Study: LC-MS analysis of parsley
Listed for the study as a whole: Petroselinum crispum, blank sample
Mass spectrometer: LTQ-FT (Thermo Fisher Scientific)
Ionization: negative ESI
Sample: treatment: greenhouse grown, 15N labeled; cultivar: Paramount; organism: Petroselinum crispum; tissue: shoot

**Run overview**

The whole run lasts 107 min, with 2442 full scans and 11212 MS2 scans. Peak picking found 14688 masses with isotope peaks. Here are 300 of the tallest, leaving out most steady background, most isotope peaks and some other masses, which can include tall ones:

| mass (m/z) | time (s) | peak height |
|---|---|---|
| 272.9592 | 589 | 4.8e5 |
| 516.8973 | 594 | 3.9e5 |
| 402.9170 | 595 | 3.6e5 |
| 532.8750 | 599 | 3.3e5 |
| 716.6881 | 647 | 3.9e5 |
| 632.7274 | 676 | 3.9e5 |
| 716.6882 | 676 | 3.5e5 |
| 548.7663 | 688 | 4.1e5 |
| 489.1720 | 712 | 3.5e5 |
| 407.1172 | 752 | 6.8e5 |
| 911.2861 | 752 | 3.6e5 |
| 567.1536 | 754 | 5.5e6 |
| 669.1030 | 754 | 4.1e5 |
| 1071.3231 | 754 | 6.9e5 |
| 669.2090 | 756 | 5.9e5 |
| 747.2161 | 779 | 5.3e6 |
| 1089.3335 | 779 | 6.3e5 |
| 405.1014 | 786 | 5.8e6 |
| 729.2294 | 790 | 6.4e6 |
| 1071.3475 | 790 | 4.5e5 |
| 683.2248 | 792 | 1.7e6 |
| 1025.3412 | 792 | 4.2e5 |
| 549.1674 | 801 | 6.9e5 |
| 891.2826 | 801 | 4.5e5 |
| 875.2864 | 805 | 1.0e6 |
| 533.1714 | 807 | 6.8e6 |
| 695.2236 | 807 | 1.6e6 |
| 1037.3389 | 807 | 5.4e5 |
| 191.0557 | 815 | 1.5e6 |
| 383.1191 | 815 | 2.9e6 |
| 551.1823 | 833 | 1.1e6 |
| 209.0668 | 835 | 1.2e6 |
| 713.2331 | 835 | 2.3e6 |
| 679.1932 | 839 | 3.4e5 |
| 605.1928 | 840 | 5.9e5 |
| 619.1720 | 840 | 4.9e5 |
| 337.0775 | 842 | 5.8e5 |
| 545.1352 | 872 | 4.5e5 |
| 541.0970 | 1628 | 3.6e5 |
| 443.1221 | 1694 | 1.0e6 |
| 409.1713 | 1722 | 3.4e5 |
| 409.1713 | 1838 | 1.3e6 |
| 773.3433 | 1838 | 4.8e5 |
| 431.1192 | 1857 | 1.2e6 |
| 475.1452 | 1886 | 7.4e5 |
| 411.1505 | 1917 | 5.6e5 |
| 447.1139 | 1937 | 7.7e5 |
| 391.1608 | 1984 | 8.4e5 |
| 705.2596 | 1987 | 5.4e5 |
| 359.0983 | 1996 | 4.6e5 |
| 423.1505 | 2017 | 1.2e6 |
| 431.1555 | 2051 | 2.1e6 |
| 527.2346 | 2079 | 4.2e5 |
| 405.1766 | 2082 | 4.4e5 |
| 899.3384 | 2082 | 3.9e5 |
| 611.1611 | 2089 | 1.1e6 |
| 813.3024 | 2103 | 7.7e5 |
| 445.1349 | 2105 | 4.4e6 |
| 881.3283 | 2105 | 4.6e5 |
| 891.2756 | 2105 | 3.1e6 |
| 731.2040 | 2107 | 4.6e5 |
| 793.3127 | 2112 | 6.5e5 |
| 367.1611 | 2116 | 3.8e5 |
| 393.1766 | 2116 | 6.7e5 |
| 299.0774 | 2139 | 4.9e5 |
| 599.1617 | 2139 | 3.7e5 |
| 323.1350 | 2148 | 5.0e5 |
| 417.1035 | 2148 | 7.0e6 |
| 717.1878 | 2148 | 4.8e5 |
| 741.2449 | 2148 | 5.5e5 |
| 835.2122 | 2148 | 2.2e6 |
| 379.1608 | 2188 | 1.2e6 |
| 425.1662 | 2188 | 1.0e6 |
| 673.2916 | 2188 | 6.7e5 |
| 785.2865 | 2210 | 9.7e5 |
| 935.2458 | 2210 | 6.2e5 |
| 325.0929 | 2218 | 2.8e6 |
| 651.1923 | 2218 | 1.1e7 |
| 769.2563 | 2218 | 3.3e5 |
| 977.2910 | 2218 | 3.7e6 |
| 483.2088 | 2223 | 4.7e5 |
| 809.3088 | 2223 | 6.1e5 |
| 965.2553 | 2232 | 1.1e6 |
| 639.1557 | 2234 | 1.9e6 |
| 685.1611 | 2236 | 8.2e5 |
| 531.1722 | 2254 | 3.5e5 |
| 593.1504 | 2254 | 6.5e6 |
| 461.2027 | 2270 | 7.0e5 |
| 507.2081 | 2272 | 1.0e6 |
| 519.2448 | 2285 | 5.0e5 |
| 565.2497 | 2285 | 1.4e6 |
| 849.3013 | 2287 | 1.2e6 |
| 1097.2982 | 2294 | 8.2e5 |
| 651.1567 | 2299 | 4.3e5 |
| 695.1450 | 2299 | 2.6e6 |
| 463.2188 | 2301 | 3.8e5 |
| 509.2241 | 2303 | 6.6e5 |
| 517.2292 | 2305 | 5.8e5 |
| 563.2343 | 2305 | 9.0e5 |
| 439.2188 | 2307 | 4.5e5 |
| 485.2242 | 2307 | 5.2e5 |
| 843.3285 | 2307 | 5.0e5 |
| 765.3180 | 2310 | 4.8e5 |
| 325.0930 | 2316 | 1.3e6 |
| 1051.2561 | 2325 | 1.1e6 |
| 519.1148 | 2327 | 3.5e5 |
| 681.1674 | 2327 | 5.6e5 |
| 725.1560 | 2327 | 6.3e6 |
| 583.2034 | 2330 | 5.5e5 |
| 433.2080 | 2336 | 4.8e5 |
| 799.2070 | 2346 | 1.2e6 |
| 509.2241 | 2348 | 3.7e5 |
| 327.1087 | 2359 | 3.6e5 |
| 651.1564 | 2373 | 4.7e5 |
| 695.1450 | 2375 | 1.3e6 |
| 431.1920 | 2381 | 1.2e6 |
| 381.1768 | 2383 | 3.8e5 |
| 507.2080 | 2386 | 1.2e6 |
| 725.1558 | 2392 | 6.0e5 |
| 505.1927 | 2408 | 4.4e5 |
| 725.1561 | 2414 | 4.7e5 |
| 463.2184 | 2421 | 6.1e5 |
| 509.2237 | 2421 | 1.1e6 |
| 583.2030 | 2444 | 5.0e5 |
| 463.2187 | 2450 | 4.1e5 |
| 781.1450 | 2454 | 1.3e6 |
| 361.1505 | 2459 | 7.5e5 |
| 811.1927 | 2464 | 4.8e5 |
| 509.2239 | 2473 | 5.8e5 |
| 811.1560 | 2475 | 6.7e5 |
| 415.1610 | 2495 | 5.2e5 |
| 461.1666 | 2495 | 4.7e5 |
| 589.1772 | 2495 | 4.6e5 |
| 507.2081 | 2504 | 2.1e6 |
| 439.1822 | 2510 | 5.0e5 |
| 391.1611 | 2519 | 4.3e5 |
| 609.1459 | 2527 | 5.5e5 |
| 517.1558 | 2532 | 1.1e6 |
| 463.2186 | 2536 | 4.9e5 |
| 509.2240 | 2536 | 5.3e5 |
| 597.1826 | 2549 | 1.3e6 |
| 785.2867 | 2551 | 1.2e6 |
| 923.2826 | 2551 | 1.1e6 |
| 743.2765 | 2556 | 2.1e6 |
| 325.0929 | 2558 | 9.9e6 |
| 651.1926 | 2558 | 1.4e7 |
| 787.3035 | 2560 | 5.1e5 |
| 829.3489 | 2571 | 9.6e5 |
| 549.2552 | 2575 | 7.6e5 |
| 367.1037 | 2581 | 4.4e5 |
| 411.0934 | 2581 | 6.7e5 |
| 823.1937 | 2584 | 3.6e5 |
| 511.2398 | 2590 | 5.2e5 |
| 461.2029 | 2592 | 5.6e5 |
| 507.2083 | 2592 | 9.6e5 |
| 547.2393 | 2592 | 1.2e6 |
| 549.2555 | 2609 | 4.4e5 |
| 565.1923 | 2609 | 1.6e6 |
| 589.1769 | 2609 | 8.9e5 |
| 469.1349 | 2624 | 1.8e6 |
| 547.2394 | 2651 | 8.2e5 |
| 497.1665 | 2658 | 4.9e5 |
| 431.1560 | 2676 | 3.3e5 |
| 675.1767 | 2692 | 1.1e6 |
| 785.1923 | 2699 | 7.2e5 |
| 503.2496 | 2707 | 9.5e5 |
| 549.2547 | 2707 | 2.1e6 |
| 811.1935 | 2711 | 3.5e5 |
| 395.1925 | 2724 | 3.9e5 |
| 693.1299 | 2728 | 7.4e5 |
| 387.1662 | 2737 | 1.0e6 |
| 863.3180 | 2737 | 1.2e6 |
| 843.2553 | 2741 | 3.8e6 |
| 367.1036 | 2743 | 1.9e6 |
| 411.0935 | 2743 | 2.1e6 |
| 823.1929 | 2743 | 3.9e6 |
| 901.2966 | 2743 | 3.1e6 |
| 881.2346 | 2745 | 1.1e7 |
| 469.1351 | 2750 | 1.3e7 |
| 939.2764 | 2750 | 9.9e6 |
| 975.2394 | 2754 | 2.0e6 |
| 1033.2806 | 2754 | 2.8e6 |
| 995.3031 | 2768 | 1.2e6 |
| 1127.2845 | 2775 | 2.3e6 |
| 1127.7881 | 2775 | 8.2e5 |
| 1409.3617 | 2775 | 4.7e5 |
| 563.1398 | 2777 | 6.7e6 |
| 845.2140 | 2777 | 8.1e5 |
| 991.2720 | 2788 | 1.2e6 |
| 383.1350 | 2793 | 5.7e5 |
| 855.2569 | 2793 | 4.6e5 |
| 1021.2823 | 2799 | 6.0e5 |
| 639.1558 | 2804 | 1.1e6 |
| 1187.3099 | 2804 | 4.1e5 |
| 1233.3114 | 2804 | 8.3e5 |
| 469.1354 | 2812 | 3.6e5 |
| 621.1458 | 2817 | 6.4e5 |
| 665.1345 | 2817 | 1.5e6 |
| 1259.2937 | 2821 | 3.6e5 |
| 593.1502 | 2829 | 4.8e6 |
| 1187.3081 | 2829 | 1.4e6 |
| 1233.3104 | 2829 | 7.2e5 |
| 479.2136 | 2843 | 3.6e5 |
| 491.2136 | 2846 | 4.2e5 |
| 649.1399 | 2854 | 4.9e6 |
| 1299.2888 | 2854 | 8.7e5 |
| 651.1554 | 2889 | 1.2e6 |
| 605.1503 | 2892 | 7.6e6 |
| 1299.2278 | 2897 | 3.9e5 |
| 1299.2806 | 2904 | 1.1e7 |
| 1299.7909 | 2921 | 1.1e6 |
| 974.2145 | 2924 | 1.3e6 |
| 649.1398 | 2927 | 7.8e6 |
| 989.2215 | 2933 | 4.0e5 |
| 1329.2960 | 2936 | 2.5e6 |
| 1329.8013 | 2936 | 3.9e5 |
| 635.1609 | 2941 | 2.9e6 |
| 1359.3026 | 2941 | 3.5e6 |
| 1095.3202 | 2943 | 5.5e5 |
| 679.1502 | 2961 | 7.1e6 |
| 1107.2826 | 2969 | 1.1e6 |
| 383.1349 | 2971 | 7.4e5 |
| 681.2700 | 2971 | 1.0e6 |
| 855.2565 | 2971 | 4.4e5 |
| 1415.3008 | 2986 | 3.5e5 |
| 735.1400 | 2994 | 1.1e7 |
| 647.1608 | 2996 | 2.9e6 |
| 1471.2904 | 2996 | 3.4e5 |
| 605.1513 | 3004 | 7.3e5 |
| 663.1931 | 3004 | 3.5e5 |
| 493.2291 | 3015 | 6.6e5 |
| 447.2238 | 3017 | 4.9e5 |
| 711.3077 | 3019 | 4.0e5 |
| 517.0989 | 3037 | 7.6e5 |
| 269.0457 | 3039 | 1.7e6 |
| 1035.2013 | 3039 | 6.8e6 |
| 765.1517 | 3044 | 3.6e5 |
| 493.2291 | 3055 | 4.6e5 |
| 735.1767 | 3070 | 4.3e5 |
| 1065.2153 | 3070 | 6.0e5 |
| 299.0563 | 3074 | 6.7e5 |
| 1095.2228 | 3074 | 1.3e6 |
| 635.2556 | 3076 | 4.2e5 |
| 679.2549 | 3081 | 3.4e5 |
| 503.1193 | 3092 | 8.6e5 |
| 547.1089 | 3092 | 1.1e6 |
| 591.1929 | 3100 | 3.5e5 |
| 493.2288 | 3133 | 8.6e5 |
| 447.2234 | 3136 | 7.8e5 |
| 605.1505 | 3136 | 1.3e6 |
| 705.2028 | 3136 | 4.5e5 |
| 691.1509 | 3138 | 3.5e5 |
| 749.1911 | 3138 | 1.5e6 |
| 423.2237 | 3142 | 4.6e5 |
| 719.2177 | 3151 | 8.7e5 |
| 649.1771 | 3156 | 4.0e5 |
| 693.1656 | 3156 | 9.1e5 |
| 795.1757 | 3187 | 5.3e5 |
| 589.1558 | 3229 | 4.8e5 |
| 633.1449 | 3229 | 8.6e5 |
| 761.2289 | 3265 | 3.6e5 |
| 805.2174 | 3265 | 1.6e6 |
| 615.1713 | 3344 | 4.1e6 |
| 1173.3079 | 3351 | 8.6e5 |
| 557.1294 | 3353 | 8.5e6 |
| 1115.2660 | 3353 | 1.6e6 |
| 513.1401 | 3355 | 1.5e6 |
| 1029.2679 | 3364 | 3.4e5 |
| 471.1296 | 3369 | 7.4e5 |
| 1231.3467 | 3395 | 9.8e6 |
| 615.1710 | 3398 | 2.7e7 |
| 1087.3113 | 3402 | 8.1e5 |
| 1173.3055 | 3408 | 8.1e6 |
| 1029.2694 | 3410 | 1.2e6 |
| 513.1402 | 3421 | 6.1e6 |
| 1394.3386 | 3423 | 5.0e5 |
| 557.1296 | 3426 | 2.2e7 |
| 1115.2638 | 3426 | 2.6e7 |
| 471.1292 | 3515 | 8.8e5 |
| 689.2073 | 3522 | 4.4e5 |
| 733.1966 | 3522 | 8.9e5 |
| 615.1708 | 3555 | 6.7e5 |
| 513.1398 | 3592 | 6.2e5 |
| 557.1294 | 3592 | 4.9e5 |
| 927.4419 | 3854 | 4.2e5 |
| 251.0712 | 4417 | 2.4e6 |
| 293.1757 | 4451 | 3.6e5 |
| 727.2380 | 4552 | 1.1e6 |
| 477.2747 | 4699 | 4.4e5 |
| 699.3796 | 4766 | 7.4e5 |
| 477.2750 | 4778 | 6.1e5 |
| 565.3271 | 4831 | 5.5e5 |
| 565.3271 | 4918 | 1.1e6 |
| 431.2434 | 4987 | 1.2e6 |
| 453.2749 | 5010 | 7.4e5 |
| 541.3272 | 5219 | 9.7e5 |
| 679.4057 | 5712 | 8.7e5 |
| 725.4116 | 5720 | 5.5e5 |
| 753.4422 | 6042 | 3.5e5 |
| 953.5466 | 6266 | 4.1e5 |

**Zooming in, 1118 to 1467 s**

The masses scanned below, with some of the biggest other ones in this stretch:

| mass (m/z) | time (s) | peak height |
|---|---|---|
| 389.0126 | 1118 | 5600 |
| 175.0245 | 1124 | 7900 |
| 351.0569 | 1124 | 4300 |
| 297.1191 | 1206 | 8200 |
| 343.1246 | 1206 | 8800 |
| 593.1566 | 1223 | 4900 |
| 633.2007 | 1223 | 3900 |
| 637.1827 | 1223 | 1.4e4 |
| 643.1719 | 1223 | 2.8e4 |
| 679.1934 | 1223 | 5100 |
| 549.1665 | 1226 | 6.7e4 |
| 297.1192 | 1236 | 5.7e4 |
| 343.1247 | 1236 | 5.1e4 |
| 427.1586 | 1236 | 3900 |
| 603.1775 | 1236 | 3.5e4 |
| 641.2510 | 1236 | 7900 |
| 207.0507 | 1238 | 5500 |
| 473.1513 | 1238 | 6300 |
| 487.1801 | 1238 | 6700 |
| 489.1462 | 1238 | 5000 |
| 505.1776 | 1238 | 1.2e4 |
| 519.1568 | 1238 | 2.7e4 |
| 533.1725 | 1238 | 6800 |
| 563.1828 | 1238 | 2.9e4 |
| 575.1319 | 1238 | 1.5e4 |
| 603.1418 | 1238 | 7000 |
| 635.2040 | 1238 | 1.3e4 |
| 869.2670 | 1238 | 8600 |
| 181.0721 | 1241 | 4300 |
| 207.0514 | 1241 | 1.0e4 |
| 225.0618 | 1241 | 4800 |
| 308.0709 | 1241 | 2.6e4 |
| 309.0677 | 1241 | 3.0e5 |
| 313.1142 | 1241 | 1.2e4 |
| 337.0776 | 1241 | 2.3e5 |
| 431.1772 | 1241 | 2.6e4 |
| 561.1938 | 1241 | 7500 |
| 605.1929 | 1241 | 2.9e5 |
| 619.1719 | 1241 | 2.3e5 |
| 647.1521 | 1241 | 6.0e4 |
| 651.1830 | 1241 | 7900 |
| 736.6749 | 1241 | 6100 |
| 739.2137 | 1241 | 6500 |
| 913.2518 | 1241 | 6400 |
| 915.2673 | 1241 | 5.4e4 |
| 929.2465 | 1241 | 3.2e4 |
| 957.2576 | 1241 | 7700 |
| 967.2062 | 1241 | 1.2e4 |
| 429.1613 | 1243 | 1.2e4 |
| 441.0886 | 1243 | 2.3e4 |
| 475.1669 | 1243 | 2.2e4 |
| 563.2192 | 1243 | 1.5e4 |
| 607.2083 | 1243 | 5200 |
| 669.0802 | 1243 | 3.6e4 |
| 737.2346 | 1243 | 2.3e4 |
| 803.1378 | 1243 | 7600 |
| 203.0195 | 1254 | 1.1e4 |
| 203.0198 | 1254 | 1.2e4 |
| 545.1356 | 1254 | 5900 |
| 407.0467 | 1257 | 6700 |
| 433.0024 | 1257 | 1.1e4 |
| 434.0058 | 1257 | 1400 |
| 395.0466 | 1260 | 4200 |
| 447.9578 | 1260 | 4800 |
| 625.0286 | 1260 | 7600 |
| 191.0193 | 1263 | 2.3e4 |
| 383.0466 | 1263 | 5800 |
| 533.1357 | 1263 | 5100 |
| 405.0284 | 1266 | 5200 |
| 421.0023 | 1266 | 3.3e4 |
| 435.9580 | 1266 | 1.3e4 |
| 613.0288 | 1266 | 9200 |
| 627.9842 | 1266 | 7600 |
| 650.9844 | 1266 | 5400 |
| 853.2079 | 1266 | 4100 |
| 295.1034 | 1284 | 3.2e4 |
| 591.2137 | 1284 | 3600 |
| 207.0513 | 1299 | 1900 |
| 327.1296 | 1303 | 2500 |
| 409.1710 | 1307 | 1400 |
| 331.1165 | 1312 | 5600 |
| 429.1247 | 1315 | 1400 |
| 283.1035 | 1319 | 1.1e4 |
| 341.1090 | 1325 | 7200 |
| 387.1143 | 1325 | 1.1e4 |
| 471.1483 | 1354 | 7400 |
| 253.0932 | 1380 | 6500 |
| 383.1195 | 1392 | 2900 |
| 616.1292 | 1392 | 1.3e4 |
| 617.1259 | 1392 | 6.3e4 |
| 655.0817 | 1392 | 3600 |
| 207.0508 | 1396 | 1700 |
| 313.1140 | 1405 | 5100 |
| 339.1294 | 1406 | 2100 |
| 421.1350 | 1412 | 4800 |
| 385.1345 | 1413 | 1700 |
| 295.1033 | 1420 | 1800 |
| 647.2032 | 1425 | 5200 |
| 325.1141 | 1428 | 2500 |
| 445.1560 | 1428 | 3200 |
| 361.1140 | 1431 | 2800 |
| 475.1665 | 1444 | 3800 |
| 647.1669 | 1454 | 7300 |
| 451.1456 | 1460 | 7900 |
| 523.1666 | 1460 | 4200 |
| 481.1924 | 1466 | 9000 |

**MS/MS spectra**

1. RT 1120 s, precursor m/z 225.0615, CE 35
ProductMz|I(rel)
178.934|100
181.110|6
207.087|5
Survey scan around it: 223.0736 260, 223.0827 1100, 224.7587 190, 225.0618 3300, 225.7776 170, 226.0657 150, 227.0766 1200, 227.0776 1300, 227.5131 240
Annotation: Ion formula probably C7H13O8-. Much of the strong signal is not assigned to this ion.

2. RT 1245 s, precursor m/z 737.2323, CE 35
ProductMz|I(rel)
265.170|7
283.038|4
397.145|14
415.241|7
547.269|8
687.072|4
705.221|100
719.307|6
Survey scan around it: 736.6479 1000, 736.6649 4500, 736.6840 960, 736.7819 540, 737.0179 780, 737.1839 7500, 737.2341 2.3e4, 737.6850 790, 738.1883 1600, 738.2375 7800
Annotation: Tentative formulas, best first: C34H42ClN2O14- 0.18. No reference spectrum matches.

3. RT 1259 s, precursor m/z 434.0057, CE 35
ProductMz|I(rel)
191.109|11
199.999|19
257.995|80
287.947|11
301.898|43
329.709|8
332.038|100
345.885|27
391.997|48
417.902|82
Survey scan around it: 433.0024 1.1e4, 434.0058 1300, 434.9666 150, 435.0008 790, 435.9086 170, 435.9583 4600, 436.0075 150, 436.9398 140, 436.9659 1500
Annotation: Precursor loses C2H2O to 391.997, C6H10O4 to 287.947. No formula scored well. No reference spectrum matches.

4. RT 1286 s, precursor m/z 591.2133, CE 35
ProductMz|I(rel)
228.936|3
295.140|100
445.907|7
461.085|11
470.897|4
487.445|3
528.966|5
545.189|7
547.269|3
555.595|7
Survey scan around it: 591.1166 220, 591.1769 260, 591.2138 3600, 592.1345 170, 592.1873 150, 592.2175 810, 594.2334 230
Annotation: Tentative formulas, best first: C22H39O18- 0.42. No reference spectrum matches.

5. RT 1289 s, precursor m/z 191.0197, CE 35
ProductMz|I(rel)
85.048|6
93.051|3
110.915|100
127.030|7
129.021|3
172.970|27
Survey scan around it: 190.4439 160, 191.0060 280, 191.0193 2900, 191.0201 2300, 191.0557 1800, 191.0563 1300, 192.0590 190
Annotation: Reads as inorganic or metal-containing ion. A better scan would help confirm this. The spectrum may be mixed.

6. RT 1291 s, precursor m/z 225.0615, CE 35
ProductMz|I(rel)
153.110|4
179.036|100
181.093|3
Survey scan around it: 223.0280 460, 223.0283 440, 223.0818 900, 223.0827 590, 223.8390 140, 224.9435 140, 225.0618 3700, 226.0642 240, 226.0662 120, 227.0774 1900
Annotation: Ion formula probably C7H13O8-. Much of the strong signal is not assigned to this ion.

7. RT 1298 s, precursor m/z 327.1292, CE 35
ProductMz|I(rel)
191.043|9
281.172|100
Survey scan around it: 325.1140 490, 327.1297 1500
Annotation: Ion formula probably C12H23O10-. A better scan would help confirm this. Much of the strong signal is not assigned to this ion.

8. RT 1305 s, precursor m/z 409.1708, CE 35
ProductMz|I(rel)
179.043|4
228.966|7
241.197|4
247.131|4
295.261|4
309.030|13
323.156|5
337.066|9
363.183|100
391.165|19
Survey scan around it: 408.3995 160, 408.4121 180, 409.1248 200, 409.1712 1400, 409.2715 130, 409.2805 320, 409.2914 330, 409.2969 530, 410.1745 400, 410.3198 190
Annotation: Ion formula probably C17H29O11-. A better scan would help confirm this. Much of the strong signal is not assigned to this ion. The spectrum may be mixed.

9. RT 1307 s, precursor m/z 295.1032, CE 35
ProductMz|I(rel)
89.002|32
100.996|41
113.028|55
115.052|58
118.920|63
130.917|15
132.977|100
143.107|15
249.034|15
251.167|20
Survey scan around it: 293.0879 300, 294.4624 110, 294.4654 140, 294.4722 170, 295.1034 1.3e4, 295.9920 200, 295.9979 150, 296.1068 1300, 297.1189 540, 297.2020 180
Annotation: Ion formula probably C11H19O9-. Much of the strong signal is not assigned to this ion.

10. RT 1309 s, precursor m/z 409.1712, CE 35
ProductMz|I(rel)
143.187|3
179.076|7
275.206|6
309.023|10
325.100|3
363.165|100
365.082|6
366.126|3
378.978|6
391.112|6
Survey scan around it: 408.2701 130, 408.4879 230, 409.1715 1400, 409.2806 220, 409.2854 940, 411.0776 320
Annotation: Ion formula probably C17H29O11-.
Peak assignments:
363.165 = C16H27O9-

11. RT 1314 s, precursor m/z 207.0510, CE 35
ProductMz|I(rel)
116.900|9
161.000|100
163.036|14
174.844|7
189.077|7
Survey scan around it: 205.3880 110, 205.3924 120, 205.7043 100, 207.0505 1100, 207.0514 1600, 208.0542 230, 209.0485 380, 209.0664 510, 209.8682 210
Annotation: Ion formula C7H11O7-; adduct and structure open. A better scan would help confirm this. Much of the strong signal is not assigned to this ion.

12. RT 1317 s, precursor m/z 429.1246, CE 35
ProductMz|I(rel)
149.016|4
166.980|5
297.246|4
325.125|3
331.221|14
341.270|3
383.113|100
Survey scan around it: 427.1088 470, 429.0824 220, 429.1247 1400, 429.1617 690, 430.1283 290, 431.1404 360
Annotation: No formula scored well. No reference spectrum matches.

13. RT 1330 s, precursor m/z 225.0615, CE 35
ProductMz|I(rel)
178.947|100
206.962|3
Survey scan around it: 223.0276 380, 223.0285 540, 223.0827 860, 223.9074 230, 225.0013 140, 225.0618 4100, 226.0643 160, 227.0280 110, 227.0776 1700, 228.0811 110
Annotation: Ion formula probably C7H13O8-. Much of the strong signal is not assigned to this ion.

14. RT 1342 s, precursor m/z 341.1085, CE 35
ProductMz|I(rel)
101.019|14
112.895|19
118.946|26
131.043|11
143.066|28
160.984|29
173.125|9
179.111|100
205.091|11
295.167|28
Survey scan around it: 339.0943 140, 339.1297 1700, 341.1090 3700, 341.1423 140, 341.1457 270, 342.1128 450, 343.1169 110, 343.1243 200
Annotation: Ion formula probably C12H21O11-. Much of the strong signal is not assigned to this ion.

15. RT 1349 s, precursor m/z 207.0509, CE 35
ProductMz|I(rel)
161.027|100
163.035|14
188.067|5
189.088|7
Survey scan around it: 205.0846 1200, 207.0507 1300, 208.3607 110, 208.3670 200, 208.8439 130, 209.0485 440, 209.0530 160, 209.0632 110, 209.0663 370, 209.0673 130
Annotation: Ion formula probably C7H11O7-. A better scan would help confirm this. Much of the strong signal is not assigned to this ion.

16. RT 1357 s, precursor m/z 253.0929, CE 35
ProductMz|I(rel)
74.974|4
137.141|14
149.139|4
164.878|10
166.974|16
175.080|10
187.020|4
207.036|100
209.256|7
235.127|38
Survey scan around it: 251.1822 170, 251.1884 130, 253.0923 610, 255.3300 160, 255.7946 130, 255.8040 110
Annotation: Ion formula probably C9H17O8-. A better scan would help confirm this. Much of the strong signal is not assigned to this ion.

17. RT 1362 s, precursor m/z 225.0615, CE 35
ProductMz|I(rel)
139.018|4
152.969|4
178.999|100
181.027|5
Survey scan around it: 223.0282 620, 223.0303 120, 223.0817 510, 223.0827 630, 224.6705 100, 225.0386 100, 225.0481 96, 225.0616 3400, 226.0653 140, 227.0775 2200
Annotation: Ion formula probably C7H13O8-. A better scan would help confirm this. Much of the strong signal is not assigned to this ion.

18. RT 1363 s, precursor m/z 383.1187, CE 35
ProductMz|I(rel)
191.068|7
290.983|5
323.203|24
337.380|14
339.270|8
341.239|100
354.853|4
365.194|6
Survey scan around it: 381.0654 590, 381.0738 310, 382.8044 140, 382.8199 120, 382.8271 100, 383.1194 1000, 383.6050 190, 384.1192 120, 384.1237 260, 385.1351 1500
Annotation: Ion formula probably C14H23O12-. This ion alone may not settle the call. Much of the strong signal is not assigned to this ion.

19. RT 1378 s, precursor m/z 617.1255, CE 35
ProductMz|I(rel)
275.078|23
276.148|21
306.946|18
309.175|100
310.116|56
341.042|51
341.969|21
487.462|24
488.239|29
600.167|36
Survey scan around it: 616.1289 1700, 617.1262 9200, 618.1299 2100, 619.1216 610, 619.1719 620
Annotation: Tentative formulas, best first: C19H31N4O15P2- 0.77. The first would be C19H32N4O15P2 as [M-H]-. Assuming C19H31N4O15P2-: fragment formulas: 310.116 C10H21N3O6P-, 276.148 C11H23N3O3P-. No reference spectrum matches.

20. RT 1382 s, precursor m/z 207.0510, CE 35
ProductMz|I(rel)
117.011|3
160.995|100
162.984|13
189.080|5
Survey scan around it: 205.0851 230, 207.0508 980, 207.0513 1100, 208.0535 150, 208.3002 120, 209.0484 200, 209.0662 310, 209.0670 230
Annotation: Ion formula probably C7H11O7-. This ion alone may not settle the call. Much of the strong signal is not assigned to this ion.

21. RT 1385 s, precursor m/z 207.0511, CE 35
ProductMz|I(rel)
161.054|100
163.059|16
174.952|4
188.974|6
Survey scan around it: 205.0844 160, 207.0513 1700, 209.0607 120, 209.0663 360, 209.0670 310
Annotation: Ion formula probably C7H11O7-. This ion alone may not settle the call. Much of the strong signal is not assigned to this ion.

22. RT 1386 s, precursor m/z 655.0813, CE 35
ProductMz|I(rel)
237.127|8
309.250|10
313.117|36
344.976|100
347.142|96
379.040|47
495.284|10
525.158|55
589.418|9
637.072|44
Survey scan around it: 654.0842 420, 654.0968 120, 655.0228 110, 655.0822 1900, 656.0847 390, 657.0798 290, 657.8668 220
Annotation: Formula only (level 4): ion C21H26BrF2N6O11-; adduct uncertain.
Peak assignments:
637.072 = C21H24BrF2N6O10-
525.158 = C20H25N6O11-

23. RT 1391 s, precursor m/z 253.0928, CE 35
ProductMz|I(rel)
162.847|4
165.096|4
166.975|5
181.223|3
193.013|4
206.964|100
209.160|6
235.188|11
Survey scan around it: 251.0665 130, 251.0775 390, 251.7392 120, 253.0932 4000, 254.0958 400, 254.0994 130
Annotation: Ion formula probably C9H17O8-. A better scan would help confirm this. Much of the strong signal is not assigned to this ion.

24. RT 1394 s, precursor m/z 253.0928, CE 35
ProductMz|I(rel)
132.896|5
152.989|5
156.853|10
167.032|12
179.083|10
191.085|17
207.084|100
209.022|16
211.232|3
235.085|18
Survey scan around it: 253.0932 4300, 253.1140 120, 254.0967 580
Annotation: Ion formula probably C9H17O8-. A better scan would help confirm this.

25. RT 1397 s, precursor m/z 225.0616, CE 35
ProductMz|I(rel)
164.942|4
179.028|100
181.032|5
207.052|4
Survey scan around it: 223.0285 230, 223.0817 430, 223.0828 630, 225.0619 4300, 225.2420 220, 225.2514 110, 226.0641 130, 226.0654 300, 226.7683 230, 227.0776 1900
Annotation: Ion formula probably C7H13O8-. A better scan would help confirm this. Much of the strong signal is not assigned to this ion.

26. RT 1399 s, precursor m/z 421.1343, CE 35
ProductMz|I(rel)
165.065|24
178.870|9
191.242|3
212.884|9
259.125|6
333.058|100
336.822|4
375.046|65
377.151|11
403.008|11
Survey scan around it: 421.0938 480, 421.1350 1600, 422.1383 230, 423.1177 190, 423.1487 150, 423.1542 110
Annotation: Ion formula probably C17H25O12-. A better scan would help confirm this. Much of the strong signal is not assigned to this ion.

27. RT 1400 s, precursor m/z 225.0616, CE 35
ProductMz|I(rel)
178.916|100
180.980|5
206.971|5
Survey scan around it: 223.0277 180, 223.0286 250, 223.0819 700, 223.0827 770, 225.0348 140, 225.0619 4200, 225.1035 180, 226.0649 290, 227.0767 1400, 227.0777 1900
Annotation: Ion formula probably C7H13O8-. Much of the strong signal is not assigned to this ion.

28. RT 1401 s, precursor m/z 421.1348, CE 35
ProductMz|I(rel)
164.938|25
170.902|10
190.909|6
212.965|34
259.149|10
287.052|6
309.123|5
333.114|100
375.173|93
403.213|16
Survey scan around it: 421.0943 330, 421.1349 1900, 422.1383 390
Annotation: Ion formula probably C17H25O12-. A better scan would help confirm this. Much of the strong signal is not assigned to this ion.

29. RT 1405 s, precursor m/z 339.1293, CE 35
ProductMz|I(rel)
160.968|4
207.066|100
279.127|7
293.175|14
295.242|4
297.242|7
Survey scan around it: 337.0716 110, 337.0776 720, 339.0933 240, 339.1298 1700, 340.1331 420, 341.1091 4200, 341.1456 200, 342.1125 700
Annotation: Ion formula probably C13H23O10-. A better scan would help confirm this.
Peak assignments:
207.066 = C11H11O4-

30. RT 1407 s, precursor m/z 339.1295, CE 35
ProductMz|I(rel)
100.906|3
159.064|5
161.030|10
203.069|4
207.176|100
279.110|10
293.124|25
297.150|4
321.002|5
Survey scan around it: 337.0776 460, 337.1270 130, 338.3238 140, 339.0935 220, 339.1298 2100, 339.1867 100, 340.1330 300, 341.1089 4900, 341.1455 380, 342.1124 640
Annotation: Ion formula probably C13H23O10-. Much of the strong signal is not assigned to this ion.

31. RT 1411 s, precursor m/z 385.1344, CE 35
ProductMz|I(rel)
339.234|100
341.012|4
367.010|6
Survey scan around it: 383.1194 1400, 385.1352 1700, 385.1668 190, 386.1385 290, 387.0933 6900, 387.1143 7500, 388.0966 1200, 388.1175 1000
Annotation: Ion formula probably C14H25O12-. This ion alone may not settle the call. Much of the strong signal is not assigned to this ion.

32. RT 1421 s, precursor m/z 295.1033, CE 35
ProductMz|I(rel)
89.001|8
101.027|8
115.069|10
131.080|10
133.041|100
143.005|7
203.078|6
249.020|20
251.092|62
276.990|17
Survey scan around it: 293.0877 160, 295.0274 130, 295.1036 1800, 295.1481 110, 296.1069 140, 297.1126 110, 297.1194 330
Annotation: Tentative formulas, best first: C12H15N4O5- 0.11. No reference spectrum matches.

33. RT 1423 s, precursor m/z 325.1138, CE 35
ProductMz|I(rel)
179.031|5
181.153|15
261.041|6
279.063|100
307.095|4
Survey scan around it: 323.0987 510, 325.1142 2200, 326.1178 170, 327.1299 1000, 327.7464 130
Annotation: Tentative formulas, best first: C13H17N4O6- 0.11. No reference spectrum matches.

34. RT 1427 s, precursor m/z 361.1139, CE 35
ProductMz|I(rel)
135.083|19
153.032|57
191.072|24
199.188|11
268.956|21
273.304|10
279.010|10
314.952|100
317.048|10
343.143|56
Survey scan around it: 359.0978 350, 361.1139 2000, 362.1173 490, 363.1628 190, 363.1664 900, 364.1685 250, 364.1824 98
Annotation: Ion formula probably C15H21O10-. This ion alone may not settle the call. Much of the strong signal is not assigned to this ion.

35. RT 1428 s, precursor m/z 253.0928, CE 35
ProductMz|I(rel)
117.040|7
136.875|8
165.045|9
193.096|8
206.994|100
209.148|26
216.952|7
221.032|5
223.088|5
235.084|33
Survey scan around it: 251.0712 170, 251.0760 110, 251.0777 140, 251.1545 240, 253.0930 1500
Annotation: Ion formula probably C9H17O8-. Much of the strong signal is not assigned to this ion.

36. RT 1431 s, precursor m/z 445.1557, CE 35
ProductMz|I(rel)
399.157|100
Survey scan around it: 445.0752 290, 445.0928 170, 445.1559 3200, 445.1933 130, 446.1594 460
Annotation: Ion formula probably C16H29O14-.

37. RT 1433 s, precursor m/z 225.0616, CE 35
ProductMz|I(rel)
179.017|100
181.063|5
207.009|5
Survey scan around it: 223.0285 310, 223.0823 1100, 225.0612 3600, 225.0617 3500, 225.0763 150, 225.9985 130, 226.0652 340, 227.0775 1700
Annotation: Ion formula probably C7H13O8-. Much of the strong signal is not assigned to this ion. The spectrum may be mixed.

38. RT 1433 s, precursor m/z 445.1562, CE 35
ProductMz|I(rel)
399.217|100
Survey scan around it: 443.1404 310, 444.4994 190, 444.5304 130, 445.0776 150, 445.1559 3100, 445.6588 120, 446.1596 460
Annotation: Ion formula probably C16H29O14-. A better scan would help confirm this. Much of the strong signal is not assigned to this ion.

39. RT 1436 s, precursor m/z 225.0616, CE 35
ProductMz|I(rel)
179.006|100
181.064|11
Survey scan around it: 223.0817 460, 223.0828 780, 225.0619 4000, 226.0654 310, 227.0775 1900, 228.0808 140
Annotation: Ion formula probably C7H13O8-. A better scan would help confirm this. Much of the strong signal is not assigned to this ion.

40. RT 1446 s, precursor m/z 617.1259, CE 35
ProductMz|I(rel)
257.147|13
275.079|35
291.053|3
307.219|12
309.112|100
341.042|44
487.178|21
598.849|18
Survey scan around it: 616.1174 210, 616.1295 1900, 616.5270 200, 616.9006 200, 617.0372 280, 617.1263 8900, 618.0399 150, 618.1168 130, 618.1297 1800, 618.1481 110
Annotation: Tentative formulas, best first: C19H31N4O15P2- 0.71. The first would be C19H32N4O15P2 as [M-H]-. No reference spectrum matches.

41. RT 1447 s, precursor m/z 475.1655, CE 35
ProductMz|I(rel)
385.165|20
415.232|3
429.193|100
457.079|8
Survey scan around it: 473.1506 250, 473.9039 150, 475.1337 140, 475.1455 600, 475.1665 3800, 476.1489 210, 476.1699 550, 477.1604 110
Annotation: Tentative formulas, best first: C25H26F3N2O2S- 0.48. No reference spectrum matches.

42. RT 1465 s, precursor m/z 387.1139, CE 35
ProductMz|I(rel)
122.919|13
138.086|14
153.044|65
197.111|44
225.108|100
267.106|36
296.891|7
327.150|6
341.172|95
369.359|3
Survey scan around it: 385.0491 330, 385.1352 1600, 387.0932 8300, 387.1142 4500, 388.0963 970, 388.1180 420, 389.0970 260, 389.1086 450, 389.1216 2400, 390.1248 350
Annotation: Ion formula probably C13H23O13-. This ion alone may not settle the call. Much of the strong signal is not assigned to this ion. The spectrum may be mixed.

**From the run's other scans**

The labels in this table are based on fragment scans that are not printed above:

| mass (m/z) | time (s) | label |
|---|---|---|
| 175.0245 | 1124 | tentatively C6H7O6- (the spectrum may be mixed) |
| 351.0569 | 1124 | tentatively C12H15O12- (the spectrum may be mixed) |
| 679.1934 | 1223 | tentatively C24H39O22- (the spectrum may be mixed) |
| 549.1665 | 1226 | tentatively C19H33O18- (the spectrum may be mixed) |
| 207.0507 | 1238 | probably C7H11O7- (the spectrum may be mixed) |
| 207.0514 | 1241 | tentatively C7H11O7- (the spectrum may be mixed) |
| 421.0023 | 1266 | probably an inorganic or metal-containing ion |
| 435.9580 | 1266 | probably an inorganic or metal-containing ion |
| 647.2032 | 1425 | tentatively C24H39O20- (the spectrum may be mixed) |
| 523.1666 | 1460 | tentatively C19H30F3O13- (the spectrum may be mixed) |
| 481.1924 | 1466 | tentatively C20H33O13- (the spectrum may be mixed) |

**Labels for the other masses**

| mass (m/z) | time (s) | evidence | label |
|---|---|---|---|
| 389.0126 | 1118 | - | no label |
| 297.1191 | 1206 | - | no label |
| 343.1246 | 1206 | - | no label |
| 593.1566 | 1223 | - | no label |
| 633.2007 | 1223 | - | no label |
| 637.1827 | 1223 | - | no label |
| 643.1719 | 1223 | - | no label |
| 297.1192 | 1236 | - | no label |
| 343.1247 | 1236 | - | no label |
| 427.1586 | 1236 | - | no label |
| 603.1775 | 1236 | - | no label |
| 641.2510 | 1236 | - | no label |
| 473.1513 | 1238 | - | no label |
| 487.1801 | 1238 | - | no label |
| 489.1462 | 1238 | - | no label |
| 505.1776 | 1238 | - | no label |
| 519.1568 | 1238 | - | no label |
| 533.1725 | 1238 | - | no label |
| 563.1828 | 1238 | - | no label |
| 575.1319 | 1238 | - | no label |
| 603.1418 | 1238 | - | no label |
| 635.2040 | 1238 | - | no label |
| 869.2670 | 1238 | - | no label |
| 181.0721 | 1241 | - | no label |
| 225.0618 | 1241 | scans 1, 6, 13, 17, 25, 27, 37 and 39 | tentatively C7H13O8- (the spectrum may be mixed) |
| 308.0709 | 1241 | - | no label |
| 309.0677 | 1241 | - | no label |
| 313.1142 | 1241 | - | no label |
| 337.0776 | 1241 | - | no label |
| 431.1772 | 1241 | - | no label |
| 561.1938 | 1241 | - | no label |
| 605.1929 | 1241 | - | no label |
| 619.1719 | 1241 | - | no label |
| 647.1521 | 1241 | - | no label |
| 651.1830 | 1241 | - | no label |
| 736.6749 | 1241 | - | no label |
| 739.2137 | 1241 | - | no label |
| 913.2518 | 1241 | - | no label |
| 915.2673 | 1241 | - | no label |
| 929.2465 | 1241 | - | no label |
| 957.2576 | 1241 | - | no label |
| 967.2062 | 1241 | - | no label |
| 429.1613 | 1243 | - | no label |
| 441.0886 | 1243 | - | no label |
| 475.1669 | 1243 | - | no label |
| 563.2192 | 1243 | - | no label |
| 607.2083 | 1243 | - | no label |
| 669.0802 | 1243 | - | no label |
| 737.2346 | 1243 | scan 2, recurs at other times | no label (perhaps background, or a peak's tail) |
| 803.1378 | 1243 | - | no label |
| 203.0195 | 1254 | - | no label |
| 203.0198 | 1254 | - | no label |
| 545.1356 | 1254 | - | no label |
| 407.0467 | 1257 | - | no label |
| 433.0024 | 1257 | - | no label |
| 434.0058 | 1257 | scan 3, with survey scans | probably an isotope peak of 433.0024 |
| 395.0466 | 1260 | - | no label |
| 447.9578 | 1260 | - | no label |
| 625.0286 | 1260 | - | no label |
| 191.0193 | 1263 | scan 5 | probably an inorganic or metal-containing ion |
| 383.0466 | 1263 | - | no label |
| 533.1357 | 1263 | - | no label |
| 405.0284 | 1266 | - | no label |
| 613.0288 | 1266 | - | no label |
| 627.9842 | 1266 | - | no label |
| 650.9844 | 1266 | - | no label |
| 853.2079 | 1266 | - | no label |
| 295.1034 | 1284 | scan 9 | tentatively C11H19O9- (the spectrum may be mixed) |
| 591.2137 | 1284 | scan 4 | no label |
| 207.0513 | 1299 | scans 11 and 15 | probably C7H11O7- (the spectrum may be mixed) |
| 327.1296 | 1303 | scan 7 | tentatively C12H23O10- (the spectrum may be mixed) |
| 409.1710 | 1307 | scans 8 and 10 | tentatively C17H29O11- (the spectrum may be mixed) |
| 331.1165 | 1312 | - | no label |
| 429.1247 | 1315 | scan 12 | no label |
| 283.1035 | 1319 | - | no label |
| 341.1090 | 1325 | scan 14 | tentatively C12H21O11- (the spectrum may be mixed) |
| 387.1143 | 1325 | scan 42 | tentatively C13H23O13- (the spectrum may be mixed) |
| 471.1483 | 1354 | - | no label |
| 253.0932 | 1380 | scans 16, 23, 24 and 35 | tentatively C9H17O8- (the spectrum may be mixed) |
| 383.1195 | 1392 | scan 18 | tentatively C14H23O12- (the spectrum may be mixed) |
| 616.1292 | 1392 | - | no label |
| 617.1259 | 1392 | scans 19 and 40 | no label |
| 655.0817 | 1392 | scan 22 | C21H26BrF2N6O11- |
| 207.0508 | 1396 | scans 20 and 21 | tentatively C7H11O7- (the spectrum may be mixed) |
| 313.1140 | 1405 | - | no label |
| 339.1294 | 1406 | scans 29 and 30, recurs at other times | tentatively C13H23O10- (perhaps background, or a peak's tail) |
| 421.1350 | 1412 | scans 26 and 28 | tentatively C17H25O12- (the spectrum may be mixed) |
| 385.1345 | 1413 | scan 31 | tentatively C14H25O12- (the spectrum may be mixed) |
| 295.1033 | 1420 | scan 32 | no label |
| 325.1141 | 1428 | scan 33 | no label |
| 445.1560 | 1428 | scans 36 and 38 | tentatively C16H29O14- |
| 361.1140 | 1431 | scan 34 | tentatively C15H21O10- (the spectrum may be mixed) |
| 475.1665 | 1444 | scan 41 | no label |
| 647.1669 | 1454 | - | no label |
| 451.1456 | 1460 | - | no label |